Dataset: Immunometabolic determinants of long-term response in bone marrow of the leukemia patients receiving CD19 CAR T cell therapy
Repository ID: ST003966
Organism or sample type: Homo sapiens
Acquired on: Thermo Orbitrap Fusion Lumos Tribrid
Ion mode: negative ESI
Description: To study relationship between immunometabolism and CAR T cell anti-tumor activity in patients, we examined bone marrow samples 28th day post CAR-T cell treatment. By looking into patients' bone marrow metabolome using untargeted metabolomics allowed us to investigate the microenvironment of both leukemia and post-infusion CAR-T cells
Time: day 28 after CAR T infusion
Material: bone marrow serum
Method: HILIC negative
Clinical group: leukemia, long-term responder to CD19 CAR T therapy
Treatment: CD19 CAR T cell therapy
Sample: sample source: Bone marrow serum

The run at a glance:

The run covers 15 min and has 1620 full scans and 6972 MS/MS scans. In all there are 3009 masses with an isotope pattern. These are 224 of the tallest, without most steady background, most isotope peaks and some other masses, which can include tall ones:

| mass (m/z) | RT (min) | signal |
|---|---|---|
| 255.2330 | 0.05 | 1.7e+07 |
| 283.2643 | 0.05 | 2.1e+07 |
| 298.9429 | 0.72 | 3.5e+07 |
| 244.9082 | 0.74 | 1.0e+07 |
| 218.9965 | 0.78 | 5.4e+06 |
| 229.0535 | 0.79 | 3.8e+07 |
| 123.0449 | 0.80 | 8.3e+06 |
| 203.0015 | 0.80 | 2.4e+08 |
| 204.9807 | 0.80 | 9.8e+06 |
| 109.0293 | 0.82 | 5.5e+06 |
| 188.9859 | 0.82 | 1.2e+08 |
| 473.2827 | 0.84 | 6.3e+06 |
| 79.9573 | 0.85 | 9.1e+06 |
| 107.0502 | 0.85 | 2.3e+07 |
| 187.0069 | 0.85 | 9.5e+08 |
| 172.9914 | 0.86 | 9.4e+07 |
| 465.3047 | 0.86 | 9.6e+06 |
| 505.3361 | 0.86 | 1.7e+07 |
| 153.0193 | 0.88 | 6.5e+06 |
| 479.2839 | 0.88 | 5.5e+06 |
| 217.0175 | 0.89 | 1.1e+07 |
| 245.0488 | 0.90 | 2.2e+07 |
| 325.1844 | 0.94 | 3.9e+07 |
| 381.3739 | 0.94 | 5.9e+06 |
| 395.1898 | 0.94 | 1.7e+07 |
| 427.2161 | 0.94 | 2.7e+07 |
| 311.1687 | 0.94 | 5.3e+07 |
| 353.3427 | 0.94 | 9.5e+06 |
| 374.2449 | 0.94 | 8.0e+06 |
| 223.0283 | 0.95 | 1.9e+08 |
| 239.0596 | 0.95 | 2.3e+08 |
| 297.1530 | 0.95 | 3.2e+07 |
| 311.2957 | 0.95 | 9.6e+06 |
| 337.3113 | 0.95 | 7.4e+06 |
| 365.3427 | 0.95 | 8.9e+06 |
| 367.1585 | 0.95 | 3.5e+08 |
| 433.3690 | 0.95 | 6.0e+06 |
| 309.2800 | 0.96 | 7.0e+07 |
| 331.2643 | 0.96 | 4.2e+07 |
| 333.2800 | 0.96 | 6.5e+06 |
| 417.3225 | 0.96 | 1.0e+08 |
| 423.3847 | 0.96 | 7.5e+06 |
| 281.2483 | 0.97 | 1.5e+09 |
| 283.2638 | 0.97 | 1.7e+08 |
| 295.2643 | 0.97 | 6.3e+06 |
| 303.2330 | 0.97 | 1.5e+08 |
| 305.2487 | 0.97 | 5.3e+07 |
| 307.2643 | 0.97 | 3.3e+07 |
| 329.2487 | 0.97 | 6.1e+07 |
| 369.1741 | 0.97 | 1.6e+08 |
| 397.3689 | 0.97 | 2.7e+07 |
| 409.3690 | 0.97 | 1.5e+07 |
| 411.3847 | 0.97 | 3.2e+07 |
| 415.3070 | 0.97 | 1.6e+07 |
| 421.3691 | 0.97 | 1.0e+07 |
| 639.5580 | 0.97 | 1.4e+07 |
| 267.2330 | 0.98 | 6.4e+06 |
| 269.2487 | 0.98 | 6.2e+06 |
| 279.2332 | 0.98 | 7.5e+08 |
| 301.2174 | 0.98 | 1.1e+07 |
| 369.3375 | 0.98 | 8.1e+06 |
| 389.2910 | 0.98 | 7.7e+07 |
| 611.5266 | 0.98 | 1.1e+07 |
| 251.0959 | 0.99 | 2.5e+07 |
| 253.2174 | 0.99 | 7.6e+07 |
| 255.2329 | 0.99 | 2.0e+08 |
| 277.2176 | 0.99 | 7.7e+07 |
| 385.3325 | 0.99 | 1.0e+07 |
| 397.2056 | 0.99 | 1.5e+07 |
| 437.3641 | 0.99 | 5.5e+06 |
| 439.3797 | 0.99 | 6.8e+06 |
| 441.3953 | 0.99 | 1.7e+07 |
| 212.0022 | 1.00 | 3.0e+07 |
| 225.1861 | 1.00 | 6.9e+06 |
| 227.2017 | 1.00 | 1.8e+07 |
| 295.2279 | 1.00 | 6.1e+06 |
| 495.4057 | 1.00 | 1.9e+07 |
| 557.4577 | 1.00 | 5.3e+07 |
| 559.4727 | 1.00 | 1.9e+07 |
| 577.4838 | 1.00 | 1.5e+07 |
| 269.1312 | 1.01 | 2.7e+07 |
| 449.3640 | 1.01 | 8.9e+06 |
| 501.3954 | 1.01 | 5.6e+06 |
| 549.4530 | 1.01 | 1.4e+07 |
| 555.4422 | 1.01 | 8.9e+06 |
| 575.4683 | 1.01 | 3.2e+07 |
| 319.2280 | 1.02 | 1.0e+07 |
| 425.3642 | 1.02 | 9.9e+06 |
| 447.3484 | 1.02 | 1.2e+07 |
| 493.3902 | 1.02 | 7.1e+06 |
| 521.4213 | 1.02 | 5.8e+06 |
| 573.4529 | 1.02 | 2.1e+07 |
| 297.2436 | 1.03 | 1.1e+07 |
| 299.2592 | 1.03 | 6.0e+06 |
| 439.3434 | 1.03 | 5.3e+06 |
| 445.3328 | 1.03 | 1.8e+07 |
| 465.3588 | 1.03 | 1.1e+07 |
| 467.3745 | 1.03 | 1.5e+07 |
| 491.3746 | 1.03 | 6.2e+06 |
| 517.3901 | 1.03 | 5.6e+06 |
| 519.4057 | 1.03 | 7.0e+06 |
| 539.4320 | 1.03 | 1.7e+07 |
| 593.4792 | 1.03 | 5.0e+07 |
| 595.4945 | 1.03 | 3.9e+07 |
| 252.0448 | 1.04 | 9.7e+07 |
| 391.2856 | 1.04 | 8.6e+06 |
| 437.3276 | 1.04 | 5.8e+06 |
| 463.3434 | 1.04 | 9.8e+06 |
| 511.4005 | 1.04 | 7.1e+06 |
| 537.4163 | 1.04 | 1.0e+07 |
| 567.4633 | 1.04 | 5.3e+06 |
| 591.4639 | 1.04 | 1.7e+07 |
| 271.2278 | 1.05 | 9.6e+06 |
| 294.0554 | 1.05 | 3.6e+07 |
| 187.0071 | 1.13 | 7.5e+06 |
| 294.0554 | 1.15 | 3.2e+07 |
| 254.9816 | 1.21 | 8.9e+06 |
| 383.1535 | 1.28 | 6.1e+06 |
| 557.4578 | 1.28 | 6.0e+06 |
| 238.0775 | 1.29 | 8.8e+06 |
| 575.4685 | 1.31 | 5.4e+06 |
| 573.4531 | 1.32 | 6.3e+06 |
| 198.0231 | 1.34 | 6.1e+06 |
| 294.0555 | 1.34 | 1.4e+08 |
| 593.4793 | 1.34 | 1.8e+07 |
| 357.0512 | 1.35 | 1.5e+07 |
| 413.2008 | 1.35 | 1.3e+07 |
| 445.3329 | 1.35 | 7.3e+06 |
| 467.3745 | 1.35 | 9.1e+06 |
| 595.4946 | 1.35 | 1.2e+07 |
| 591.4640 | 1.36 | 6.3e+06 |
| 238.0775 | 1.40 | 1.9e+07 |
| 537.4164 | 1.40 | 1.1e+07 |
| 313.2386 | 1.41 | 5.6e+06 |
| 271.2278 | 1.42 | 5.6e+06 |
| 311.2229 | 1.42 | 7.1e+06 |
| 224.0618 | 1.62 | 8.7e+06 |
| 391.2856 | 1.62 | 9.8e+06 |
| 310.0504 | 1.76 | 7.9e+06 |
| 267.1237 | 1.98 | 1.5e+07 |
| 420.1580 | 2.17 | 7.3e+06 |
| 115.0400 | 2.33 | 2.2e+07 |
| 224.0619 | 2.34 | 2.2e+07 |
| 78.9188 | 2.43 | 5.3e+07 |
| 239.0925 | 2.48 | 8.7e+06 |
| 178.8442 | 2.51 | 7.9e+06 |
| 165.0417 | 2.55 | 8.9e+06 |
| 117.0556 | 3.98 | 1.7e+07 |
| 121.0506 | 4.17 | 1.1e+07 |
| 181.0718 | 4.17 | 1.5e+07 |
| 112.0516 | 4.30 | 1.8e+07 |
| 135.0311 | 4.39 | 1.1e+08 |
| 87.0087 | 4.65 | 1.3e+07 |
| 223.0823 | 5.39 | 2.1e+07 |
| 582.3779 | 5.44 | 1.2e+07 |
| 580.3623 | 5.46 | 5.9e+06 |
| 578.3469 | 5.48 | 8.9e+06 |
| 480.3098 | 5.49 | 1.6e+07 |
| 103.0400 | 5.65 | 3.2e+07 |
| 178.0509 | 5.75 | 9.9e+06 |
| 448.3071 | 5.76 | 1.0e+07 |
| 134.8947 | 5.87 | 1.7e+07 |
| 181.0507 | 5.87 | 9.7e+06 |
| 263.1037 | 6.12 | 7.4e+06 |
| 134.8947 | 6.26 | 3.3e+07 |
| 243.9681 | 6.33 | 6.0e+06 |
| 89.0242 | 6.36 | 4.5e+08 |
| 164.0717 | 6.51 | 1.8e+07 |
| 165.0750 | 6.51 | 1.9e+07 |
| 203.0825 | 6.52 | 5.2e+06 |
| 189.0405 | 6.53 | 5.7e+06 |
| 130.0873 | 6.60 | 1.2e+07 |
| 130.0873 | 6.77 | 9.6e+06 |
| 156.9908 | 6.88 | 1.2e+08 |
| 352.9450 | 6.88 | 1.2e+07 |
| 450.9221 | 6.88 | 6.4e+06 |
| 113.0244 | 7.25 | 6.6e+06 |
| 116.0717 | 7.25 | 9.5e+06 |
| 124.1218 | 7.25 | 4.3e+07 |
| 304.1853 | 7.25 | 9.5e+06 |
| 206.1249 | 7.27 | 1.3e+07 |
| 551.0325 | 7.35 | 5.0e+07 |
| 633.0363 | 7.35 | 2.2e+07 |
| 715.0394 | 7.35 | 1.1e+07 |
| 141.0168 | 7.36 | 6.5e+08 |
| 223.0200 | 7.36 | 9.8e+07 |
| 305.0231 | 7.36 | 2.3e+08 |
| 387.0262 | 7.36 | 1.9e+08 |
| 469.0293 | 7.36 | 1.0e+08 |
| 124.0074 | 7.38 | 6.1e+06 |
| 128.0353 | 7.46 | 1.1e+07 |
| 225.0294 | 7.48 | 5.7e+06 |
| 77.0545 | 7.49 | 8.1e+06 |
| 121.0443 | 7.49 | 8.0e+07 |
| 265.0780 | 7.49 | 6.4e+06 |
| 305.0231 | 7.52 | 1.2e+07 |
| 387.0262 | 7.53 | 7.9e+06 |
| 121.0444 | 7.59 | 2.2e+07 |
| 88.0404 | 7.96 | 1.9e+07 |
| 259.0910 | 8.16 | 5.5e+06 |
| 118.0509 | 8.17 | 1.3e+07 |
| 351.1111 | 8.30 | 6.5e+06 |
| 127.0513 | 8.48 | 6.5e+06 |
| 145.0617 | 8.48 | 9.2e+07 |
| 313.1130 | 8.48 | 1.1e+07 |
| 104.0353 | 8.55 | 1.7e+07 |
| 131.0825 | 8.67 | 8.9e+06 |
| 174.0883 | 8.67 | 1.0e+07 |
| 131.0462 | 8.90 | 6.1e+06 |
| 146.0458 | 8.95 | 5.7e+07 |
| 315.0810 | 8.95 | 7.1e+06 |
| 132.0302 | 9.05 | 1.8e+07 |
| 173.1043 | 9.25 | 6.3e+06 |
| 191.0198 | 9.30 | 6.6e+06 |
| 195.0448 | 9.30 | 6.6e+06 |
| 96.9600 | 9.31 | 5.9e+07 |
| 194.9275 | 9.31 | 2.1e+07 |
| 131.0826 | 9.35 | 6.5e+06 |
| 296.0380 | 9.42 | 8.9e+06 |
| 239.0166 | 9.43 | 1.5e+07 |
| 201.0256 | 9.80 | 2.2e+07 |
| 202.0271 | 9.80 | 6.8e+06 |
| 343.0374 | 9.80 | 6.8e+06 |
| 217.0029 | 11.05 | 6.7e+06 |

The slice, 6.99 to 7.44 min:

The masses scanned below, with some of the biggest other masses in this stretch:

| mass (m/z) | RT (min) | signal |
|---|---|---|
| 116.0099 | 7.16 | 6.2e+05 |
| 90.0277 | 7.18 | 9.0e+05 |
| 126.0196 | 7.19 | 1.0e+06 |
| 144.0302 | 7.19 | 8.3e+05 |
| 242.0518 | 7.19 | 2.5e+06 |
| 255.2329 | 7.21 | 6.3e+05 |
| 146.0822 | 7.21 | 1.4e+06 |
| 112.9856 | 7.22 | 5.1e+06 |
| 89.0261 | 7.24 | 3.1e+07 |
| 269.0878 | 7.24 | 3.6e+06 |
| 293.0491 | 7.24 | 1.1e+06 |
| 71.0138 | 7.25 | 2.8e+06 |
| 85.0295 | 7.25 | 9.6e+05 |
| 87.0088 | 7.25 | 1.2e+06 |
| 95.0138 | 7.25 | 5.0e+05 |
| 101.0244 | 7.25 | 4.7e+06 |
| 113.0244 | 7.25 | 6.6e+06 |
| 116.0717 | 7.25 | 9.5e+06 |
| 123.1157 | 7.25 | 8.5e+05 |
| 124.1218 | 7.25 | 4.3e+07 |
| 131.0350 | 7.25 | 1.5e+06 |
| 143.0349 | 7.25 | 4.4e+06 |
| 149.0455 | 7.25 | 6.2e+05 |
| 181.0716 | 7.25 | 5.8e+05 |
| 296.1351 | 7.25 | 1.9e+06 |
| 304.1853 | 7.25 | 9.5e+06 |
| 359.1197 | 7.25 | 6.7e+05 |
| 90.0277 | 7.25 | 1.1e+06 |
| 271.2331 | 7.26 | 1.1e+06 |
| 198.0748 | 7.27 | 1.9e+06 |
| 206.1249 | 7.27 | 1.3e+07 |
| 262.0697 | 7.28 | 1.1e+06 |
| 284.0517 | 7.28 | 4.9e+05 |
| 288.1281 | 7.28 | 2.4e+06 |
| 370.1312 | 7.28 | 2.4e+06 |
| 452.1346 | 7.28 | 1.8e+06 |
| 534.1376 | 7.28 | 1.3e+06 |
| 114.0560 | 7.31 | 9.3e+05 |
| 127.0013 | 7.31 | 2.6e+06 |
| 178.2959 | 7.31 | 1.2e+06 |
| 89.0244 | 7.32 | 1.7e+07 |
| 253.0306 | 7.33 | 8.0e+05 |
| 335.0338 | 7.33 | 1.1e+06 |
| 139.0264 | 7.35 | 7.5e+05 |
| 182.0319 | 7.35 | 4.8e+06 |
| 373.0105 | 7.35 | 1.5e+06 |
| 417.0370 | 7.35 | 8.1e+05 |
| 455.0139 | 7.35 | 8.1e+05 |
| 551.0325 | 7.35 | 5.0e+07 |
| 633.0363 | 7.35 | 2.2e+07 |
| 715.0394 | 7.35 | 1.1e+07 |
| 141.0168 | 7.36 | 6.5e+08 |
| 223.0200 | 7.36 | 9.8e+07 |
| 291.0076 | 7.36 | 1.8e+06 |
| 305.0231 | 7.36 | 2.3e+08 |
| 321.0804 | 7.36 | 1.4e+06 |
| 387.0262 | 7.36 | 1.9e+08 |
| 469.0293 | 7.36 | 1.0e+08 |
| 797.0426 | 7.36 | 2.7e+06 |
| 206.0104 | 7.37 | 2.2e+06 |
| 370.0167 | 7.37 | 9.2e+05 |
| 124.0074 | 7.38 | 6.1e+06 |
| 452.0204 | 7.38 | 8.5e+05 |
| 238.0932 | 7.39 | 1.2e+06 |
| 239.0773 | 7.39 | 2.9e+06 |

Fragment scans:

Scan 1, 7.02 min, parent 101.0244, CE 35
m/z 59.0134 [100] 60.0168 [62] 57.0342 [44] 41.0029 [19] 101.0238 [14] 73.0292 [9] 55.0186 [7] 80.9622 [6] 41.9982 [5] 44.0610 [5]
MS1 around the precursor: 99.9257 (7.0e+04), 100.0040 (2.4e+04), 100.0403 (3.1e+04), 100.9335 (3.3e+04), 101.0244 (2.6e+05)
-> Ion formula C4H5O3-; adduct and structure open.
Assigned peaks: 101.0238 precursor | 73.0292 C3H5O2- (CO lost) | 59.0134 C2H3O2- (C2H2O lost) | 57.0342 C3H5O- (CO2 lost) | 55.0186 C3H3O- (CH2O2 lost) | 41.0029 C2HO- (C2H4O2 lost)

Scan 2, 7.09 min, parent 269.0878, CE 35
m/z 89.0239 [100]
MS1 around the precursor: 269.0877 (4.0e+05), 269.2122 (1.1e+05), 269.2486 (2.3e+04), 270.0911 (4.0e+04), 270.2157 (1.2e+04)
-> Ion formula C9H17O9-; adduct and structure open.
Assigned peaks: 89.0239 C3H5O3-

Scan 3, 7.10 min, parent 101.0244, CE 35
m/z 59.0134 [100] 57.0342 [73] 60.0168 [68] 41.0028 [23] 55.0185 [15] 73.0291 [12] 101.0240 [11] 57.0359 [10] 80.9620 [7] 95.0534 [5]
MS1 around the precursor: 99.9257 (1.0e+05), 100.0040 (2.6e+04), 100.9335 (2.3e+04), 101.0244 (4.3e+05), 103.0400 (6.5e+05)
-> Ion formula C4H5O3-; adduct and structure open.
Assigned peaks: 101.0240 precursor | 73.0291 C3H5O2- (CO lost) | 59.0134 C2H3O2- (C2H2O lost) | 57.0342 C3H5O- (CO2 lost) | 55.0185 C3H3O- (CH2O2 lost) | 41.0028 C2HO- (C2H4O2 lost)

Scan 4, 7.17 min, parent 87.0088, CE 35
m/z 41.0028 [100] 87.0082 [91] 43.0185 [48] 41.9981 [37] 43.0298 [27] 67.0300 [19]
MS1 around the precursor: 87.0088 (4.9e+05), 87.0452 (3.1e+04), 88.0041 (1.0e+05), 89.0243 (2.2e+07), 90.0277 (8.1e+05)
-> Ion formula C3H3O3-; adduct and structure open. Possibly formed in the source.
Assigned peaks: 87.0082 precursor | 43.0185 C2H3O- (CO2 lost) | 41.0028 C2HO- (CH2O2 lost)

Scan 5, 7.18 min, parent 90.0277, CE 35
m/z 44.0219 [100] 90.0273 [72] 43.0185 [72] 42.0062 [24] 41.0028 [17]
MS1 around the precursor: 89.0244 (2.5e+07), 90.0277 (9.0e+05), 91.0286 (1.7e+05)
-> Ion formula C3H5O3-; adduct and structure open. What was isolated is the M+1 isotope of that ion.

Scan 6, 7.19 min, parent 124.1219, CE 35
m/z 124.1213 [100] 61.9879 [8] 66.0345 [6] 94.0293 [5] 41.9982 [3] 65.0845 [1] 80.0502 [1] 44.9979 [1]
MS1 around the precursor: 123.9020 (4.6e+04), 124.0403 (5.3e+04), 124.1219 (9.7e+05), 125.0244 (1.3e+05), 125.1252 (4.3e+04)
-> Unassigned.

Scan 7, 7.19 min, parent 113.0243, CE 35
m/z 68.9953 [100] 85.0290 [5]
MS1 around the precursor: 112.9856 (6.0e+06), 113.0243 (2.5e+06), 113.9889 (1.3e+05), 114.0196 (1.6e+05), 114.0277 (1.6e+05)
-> C5H5O3-; most likely C5H6O3 as [M-H]-. No structure assigned. Some main peaks are unassigned, so the spectrum may be mixed. The spectrum may be mixed.

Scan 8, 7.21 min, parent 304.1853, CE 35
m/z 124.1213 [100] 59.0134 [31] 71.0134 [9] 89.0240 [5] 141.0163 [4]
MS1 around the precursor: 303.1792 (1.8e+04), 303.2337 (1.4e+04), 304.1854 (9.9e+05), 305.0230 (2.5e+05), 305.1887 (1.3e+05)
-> Precursor loses C6H12O6 to 124.1213. By mass alone: 89.0240 C3H5O3-, 71.0134 C3H3O2-, 59.0134 C2H3O2-.

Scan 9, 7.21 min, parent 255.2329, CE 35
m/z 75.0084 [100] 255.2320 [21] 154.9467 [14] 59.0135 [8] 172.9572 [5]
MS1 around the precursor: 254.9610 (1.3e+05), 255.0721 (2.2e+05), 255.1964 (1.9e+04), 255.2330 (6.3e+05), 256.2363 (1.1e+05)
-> C16H31O2-; most likely C16H32O2 as [M-H]-. No structure assigned. Some main peaks are unassigned, so the spectrum may be mixed.

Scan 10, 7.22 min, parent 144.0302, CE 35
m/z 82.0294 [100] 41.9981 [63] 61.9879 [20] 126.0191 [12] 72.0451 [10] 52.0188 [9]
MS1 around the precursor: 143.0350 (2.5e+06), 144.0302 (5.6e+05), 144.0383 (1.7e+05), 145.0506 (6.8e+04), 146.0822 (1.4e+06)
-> Ion formula C5H6NO4-; adduct and structure open.
Assigned peaks: 126.0191 C5H4NO3- (H2O lost) | 82.0294 C4H4NO- (CH2O3 lost) | 72.0451 C3H6NO- (C2O3 lost) | 52.0188 C3H2N- (C2H4O4 lost) | 41.9981 CNO-

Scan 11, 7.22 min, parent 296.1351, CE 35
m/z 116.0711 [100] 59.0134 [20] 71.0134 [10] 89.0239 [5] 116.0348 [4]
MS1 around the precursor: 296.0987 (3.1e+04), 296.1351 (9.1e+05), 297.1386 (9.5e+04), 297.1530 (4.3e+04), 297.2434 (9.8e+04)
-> Ion formula probably C11H22NO8-.
Assigned peaks: 116.0711 C5H10NO2- | 116.0348 C4H6NO3- | 89.0239 C3H5O3- | 71.0134 C3H3O2- | 59.0134 C2H3O2-

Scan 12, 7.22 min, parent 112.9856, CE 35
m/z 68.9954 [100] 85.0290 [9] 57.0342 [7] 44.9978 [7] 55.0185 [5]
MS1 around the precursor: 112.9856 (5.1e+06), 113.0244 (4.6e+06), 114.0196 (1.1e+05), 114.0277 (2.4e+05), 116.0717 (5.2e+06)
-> [M-H]- of C2HF3O2, probably Trifluoroacetic acid, O=C(O)C(F)(F)F. This scan alone may not settle the call. The spectrum may be mixed.
Structure candidates for C2HF3O2 [M-H]-, most likely first: 0.78 Trifluoroacetic acid, O=C(O)C(F)(F)F | 0.22 other
Assigned peaks: 68.9954 CF3- (CO2 lost)

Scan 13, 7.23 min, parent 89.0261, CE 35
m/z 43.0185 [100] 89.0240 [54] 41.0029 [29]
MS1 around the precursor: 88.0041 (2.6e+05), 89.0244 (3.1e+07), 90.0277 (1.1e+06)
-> Ion formula C3H5O3-; adduct and structure open.
Assigned peaks: 89.0240 precursor | 43.0185 C2H3O- (CH2O2 lost) | 41.0029 C2HO- (CH4O2 lost)

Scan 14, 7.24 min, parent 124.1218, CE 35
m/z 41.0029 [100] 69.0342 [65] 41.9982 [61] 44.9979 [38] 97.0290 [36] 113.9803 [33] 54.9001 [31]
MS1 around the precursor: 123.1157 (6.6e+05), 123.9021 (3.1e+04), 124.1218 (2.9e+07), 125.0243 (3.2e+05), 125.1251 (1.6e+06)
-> Reads as inorganic or metal-containing ion. This scan alone may not settle the call.

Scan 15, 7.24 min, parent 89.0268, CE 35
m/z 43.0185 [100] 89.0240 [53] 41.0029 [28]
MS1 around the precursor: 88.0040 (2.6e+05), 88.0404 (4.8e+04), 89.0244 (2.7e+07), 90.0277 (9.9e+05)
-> Not annotated.

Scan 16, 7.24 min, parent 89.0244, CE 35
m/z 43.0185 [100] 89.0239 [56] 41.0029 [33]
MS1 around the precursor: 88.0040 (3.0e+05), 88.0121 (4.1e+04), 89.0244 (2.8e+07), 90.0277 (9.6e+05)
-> Ion formula C3H5O3-; adduct and structure open.
Assigned peaks: 89.0239 precursor | 43.0185 C2H3O- (CH2O2 lost) | 41.0029 C2HO- (CH4O2 lost)

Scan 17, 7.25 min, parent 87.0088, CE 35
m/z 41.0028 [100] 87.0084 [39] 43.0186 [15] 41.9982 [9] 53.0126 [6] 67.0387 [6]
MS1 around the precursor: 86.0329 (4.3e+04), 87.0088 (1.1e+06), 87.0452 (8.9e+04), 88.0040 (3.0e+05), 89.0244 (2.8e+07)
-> Ion formula C3H3O3-; adduct and structure open. Possibly formed in the source.
Assigned peaks: 87.0084 precursor | 43.0186 C2H3O- (CO2 lost) | 41.0028 C2HO- (CH2O2 lost)

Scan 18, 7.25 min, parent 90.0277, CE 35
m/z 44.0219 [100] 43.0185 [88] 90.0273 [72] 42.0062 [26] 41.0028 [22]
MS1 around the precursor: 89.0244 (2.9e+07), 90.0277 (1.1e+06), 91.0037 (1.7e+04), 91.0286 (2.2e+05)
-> Ion formula C3H5O3-; adduct and structure open. What was isolated is the M+1 isotope of that ion.

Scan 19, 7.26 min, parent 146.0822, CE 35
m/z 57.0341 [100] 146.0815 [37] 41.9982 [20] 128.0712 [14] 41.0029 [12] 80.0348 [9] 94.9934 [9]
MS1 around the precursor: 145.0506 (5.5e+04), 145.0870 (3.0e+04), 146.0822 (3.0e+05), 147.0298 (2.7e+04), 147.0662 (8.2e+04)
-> C6H12NO3-; most likely C6H13NO3 as [M-H]-. No structure assigned.
Structure candidates for C6H13NO3 [M-H]-, most likely first: 0.25 4-hydroxy-leucine, CC(C)(O)CC(N)C(=O)O | 0.06 2-amino-4-hydroxyhexanoic acid, CCC(O)CC(N)C(=O)O | 0.69 other
Assigned peaks: 146.0815 precursor | 128.0712 C6H10NO2- (H2O lost) | 80.0348 CH6NO3- (C5H6 lost) | 57.0341 C3H5O- (C3H7NO2 lost) | 41.9982 CNO- | 41.0029 C2HO-

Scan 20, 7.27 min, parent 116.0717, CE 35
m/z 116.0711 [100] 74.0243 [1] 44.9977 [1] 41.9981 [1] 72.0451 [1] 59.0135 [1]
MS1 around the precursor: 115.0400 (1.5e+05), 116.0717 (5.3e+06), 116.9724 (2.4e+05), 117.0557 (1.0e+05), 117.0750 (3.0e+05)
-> Ion formula C5H10NO2-; adduct and structure open. Likely class: Carboxylic acids and derivatives.
Assigned peaks: 116.0711 precursor | 74.0243 C2H4NO2- (C3H6 lost) | 72.0451 C3H6NO- (C2H4O lost) | 59.0135 C2H3O2- (C3H7N lost) | 44.9977 CHO2- (C4H9N lost) | 41.9981 CNO- (C4H10O lost)

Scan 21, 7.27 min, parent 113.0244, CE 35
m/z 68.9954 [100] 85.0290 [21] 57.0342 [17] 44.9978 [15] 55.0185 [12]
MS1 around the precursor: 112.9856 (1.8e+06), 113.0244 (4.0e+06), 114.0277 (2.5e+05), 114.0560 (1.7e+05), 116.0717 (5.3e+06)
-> C5H5O3-; most likely C5H6O3 as [M-H]-. No structure assigned. Some main peaks are unassigned, so the spectrum may be mixed.

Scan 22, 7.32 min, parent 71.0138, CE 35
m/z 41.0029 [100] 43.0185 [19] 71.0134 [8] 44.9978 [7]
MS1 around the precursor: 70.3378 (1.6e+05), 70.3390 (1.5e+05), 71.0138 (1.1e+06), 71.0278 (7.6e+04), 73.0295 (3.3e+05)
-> Comes out with scan 11, whose fragments include this mass, so it may be a piece formed before the scan. Without that clue: [M-H]- of C3H4O2; best candidate, uncertain: Acrylic acid, C=CC(=O)O.
Structure candidates for C3H4O2 [M-H]-, most likely first: 0.59 Acrylic acid, C=CC(=O)O | 0.41 other
Assigned peaks: 71.0134 precursor | 44.9978 CHO2- (C2H2 lost) | 43.0185 C2H3O- (CO lost) | 41.0029 C2HO- (CH2O lost)

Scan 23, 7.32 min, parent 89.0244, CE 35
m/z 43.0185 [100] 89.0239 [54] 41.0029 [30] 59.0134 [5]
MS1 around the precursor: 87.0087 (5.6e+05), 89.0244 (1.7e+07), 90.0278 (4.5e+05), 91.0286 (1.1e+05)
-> Ion formula C3H5O3-; adduct and structure open.
Assigned peaks: 89.0239 precursor | 59.0134 C2H3O2- (CH2O lost) | 43.0185 C2H3O- (CH2O2 lost) | 41.0029 C2HO- (CH4O2 lost)

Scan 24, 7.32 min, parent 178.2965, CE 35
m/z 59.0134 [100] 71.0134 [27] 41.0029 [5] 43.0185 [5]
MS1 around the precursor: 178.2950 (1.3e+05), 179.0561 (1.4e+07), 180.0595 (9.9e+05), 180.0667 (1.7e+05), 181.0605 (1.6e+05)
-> No annotation.

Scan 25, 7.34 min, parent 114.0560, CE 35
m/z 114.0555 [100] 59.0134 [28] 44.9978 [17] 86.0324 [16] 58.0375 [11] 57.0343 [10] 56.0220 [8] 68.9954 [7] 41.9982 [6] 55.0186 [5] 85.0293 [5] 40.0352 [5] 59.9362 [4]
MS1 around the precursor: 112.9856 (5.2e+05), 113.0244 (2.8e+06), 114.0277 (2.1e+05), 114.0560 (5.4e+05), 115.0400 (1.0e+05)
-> C5H8NO2-; most likely C5H9NO2 as [M-H]-. No structure assigned.
Structure candidates for C5H9NO2 [M-H]-, most likely first: 0.15 Proline, O=C(O)C1CCCN1 | 0.03 2-(azetidin-2-yl)acetic acid, O=C(O)CC1CCN1 | 0.82 other
Assigned peaks: 114.0555 precursor | 85.0293 C4H5O2- (CH3N lost) | 59.0134 C2H3O2- (C3H5N lost) | 57.0343 C3H5O- (C2H3NO lost) | 55.0186 C3H3O- (C2H5NO lost) | 44.9978 CHO2- (C4H7N lost) | 41.9982 CNO- (C4H8O lost)

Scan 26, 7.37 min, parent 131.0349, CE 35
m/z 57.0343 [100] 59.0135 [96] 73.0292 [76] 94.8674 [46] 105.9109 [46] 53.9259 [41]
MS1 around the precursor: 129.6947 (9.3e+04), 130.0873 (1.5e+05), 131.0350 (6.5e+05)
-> Ion formula C5H7O4-; adduct and structure open.
Assigned peaks: 73.0292 C3H5O2- (C2H2O2 lost) | 59.0135 C2H3O2- (C3H4O2 lost) | 57.0343 C3H5O- (C2H2O3 lost)

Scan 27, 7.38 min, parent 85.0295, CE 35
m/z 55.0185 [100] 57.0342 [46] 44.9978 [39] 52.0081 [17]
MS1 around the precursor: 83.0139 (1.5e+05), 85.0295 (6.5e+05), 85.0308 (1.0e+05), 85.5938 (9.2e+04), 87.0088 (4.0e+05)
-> C4H5O2-; most likely C4H6O2 as [M-H]-. No structure assigned.
Structure candidates for C4H6O2 [M-H]-, most likely first: 0.12 Methacrylic acid, C=C(C)C(=O)O | 0.11 Crotonic acid, CC=CC(=O)O | 0.05 2-hydroxybut-2-enal, CC=C(O)C=O | 0.72 other
Assigned peaks: 57.0342 C3H5O- (CO lost) | 55.0185 C3H3O- (CH2O lost) | 44.9978 CHO2- (C3H4 lost)

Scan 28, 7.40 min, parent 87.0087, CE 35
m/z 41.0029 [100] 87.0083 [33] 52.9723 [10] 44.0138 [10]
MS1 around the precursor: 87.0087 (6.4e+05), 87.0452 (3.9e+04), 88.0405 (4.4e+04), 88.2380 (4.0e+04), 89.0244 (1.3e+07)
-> Ion formula C3H3O3-; adduct and structure open. Possibly formed in the source.
Assigned peaks: 87.0083 precursor | 41.0029 C2HO- (CH2O2 lost)

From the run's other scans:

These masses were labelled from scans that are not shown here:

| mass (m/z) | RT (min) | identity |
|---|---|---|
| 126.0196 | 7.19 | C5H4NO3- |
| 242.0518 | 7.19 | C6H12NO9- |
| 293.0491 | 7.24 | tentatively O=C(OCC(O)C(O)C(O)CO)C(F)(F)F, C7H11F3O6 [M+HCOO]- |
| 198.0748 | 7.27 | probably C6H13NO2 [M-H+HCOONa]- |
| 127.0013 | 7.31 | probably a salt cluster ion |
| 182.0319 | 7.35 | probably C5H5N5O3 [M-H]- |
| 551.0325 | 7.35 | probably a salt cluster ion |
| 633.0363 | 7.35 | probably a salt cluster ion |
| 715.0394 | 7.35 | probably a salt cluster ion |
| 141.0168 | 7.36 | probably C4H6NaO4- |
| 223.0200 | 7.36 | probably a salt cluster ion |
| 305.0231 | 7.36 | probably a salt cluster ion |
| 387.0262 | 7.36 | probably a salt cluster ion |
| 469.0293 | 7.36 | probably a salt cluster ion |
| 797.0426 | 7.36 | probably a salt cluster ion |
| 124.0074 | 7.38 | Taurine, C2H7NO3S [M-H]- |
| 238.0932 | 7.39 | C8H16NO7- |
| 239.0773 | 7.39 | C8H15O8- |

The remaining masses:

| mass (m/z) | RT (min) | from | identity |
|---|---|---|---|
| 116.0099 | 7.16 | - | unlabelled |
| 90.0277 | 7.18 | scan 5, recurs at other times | perhaps an isotope peak of C3H5O3- (perhaps background, or a peak's tail) |
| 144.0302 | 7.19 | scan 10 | C5H6NO4- |
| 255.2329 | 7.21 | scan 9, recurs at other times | probably C16H32O2 [M-H]- (the spectrum may be mixed) (perhaps background, or a peak's tail) |
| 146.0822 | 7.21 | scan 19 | probably C6H13NO3 [M-H]- |
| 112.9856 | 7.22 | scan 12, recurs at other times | likely Trifluoroacetic acid, C2HF3O2 [M-H]- (the spectrum may be mixed), usually a lab contaminant (perhaps background, or a peak's tail) |
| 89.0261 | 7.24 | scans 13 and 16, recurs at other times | C3H5O3- (perhaps background, or a peak's tail) |
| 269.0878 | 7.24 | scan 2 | C9H17O9- |
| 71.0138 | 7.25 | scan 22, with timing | tentatively Acrylic acid, C3H4O2 [M-H]-, though it may just be an in-source fragment of the molecule that gives 296.1351 (tentatively C11H22NO8-) |
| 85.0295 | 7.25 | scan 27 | probably C4H6O2 [M-H]- |
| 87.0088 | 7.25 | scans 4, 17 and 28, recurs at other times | C3H3O3- (perhaps background, or a peak's tail) |
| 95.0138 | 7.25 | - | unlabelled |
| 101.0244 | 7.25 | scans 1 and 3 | C4H5O3- |
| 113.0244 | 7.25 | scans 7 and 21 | probably C5H6O3 [M-H]- (the spectrum may be mixed) |
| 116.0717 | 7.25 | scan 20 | C5H10NO2- |
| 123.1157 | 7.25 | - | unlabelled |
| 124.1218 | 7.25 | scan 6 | unlabelled |
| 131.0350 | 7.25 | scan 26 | C5H7O4- |
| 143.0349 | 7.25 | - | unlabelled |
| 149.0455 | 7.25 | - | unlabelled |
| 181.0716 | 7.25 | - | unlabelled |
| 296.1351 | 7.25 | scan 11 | tentatively C11H22NO8- |
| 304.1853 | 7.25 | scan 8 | unlabelled |
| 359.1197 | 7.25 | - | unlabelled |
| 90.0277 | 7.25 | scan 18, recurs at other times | perhaps an isotope peak of C3H5O3- (perhaps background, or a peak's tail) |
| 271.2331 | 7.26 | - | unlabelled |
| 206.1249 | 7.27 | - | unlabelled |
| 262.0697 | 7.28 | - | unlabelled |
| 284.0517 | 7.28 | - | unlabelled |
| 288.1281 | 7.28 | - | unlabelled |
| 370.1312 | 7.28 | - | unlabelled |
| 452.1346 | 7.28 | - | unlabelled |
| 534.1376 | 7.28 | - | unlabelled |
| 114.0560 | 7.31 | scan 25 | probably C5H9NO2 [M-H]- |
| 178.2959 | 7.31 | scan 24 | unlabelled |
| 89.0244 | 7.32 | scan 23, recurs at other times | C3H5O3- (perhaps background, or a peak's tail) |
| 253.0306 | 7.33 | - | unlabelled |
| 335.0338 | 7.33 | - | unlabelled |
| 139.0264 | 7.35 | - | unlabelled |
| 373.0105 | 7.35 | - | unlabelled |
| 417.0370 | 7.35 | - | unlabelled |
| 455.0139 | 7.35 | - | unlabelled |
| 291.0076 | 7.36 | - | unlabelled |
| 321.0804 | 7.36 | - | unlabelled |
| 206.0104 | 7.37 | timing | probably [M-H+CH3COONa]- of the molecule that gives 124.0074 (Taurine) |
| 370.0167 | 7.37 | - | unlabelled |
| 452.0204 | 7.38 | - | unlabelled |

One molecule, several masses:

- At 7.38 min, 2 masses probably come from one molecule, Taurine (C2H7NO3S): 124.0074 [M-H]- and 206.0104 [M-H+CH3COONa]-.